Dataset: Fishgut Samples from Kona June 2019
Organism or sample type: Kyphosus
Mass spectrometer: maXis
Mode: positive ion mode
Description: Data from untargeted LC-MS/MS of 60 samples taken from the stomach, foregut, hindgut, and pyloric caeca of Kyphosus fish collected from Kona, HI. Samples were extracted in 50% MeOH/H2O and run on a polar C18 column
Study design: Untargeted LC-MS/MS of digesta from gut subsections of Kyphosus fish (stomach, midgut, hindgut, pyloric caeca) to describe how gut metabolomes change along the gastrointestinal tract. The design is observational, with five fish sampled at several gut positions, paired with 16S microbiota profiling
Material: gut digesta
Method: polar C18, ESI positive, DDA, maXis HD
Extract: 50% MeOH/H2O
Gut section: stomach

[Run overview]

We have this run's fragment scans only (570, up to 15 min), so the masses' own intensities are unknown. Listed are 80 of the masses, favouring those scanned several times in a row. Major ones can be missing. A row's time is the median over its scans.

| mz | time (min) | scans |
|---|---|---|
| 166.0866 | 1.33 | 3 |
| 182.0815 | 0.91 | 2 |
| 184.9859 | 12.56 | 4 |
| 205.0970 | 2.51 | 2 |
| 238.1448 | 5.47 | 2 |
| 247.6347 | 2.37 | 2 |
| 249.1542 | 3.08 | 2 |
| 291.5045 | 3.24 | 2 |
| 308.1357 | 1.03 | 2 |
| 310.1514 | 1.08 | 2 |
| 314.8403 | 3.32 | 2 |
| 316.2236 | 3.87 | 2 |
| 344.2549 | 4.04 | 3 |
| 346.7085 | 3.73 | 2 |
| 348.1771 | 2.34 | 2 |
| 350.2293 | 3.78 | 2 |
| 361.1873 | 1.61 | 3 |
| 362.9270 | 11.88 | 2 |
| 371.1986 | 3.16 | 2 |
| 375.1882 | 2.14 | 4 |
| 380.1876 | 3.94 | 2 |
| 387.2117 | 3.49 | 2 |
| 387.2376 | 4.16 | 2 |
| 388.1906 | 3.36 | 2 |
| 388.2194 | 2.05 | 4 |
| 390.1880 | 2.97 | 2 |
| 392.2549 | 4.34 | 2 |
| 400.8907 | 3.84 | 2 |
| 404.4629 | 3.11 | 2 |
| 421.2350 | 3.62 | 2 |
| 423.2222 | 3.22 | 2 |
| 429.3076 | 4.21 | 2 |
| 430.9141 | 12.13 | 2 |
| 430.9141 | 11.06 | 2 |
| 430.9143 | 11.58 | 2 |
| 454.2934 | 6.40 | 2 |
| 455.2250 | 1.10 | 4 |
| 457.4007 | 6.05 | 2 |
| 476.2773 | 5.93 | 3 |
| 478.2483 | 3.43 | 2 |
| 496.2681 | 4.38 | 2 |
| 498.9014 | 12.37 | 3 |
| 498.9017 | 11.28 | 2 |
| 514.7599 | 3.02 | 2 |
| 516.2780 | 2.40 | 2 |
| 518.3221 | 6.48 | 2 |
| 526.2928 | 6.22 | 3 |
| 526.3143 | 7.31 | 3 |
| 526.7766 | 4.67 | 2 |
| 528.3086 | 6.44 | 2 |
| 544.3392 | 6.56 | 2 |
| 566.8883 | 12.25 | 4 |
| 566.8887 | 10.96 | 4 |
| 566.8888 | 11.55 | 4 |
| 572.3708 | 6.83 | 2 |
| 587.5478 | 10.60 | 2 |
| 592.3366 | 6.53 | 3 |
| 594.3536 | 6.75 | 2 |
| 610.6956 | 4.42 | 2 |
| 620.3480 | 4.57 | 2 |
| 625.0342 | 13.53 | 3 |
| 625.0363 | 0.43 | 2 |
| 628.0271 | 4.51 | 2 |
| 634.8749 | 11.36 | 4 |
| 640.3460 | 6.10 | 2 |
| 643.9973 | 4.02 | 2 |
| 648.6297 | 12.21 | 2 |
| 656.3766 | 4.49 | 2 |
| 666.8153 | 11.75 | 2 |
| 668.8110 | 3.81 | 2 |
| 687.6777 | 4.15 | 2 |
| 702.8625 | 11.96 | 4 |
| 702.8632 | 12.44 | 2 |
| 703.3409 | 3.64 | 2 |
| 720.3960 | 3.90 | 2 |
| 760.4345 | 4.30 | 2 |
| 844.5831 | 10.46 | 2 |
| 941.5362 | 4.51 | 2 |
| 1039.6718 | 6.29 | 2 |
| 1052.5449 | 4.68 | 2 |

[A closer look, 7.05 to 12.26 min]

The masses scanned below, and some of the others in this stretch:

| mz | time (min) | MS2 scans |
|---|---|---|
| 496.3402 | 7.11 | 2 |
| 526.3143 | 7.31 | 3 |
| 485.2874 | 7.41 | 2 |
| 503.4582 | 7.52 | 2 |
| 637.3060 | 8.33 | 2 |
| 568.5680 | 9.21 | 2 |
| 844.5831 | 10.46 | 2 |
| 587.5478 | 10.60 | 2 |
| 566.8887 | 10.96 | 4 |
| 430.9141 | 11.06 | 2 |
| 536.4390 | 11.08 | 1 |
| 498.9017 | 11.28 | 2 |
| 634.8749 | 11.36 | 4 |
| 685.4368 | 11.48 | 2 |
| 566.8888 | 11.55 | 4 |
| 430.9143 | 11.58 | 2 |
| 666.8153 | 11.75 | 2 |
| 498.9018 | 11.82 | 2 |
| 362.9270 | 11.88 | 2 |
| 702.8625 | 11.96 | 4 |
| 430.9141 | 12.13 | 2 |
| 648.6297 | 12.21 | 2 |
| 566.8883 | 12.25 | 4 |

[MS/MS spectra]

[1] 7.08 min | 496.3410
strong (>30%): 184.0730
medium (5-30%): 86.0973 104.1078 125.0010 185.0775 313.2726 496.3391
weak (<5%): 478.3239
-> Level 3: LPC 16:0 | C24H50NO7P | [M+H]+. Branching and the place of the chain on the backbone are not determined.
Fragment ions:
  86.0973 C5H12N+
  104.1078 C5H14NO+
  125.0010 C2H6O4P+
  184.0730 C5H15NO4P+
  313.2726 C19H37O3+
  496.3391 C24H51NO7P+ precursor

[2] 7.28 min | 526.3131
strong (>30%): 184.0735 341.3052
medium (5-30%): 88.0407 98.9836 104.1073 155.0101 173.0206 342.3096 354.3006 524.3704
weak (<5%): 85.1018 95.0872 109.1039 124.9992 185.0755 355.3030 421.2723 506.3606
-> A weak lead: LPS 18:0, C24H48NO9P, [M+H]+. (p = 0.58).
Fragment ions:
  98.9836 H4O4P+
  104.1073 C5H14NO+
  155.0101 C3H8O5P+
  173.0206 C3H10O6P+
  184.0735 C5H15NO4P+
  341.3052 C21H41O3+
  354.3006 C21H40NO3+

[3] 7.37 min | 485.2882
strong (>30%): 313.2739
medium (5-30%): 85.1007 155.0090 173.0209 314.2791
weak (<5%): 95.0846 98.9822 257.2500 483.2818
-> Probably LPG 16:0, C22H45O9P, as [M+H]+. Another ion of the same compound would help confirm this. (p = 0.75).
Fragment ions:
  85.1007 C6H13+
  173.0209 C3H10O6P+
  313.2739 C19H37O3+

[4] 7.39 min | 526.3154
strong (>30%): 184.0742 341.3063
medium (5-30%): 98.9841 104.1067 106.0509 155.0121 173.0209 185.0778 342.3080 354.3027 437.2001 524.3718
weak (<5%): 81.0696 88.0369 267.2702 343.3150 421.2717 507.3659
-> A weak lead: LPS 18:0, C24H48NO9P, [M+H]+. (p = 0.57).
Fragment ions:
  81.0696 C6H9+
  98.9841 H4O4P+
  104.1067 C5H14NO+
  106.0509 C3H8NO3+
  173.0209 C3H10O6P+
  184.0742 C5H15NO4P+
  341.3063 C21H41O3+
  354.3027 C21H40NO3+
  421.2717 C21H42O6P+

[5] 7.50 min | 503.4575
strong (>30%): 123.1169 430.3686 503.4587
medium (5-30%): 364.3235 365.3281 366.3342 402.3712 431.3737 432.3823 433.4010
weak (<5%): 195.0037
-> Ranked ion formulas (unconfirmed): C32H59N2O2+ 0.86. The first would be C32H58N2O2 as [M+H]+. Under C32H59N2O2+: assigned product ions: 432.3823 C28H50NO2+, 430.3686 C28H48NO2+, 402.3712 C27H48NO+, 364.3235 C23H42NO2+, 123.1169 C9H15+.

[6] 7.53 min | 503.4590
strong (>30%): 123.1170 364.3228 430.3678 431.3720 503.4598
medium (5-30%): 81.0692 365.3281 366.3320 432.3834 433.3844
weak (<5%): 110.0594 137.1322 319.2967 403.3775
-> Ranked ion formulas (unconfirmed): C32H59N2O2+ 0.75. The first would be C32H58N2O2 as [M+H]+. Under C32H59N2O2+: fragments: 432.3834 C28H50NO2+, 430.3678 C28H48NO2+, 364.3228 C23H42NO2+, 123.1170 C9H15+, 110.0594 C6H8NO+, 81.0692 C6H9+.

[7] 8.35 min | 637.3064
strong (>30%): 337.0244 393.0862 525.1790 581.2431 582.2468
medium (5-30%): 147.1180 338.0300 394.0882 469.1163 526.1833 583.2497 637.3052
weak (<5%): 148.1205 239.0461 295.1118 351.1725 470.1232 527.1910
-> Ion formula probably C33H51O8P2+. (p = 0.58).
Possible structures for C33H50O8P2 [M+H]+ (probability):
  CC(C)(C)c1ccc(OP2(=O)OCC3(CO2)COP(=O)(Oc2ccc(C(C)(C)C)cc2C(C)(C)C)OC3)c(C(C)(C)C)c1: 0.47
  not listed: 0.53
Fragment ions:
  147.1180 C11H15+
  337.0244 C11H15O8P2+
  393.0862 C15H23O8P2+
  469.1163 C21H27O8P2+
  525.1790 C25H35O8P2+
  581.2431 C29H43O8P2+
  637.3052 C33H51O8P2+ precursor

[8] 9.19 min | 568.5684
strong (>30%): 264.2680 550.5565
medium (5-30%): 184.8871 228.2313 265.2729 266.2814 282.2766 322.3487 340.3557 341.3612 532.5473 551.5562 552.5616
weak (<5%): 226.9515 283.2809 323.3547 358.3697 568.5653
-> C36H74NO3+; most likely C36H73NO3 as [M+H]+. No structure assigned. (p = 0.96).
Fragment ions:
  228.2313 C14H30NO+
  264.2680 C18H34N+
  322.3487 C22H44N+
  358.3697 C22H48NO2+
  532.5473 C36H70NO+
  550.5565 C36H72NO2+
  568.5653 C36H74NO3+ precursor

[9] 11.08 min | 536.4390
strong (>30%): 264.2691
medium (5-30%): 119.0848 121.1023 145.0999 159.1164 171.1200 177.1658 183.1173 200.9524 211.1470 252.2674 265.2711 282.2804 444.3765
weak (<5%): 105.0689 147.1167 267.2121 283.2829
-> Small ions: 159.1164 C12H15+, 119.0848 C9H11+.

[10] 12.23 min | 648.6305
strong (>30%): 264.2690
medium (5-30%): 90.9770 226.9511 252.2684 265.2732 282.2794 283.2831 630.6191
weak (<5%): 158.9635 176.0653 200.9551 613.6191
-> Lipid: Cer 18:1;O2/24:1 (C42H81NO3, [M+H]+).
Fragment ions:
  252.2684 C17H34N+
  264.2690 C18H34N+
  282.2794 C18H36NO+
  630.6191 C42H80NO2+

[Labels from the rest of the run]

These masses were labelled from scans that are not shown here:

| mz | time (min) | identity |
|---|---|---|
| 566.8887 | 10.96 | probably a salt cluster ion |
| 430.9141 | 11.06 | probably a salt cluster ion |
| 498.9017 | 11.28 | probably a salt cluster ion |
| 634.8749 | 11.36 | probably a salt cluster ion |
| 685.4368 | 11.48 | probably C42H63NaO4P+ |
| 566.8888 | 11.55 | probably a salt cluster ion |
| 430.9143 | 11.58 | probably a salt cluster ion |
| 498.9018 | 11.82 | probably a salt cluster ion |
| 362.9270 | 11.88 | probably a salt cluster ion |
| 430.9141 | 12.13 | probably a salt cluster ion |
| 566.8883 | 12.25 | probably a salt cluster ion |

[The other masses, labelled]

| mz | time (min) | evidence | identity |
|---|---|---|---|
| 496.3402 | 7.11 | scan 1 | LPC 16:0, C24H50NO7P [M+H]+ |
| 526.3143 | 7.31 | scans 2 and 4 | tentatively LPS 18:0, C24H48NO9P [M+H]+ |
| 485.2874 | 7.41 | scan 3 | likely LPG 16:0, C22H45O9P [M+H]+ |
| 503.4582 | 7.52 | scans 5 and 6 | unlabelled |
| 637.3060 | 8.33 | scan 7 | tentatively C33H51O8P2+ |
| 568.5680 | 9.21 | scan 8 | probably C36H73NO3 [M+H]+ |
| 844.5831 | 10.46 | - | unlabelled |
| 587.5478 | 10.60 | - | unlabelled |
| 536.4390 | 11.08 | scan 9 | unlabelled |
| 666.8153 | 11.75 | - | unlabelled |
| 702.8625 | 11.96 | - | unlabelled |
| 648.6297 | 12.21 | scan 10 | Cer 18:1;O2/24:1, C42H81NO3 [M+H]+ |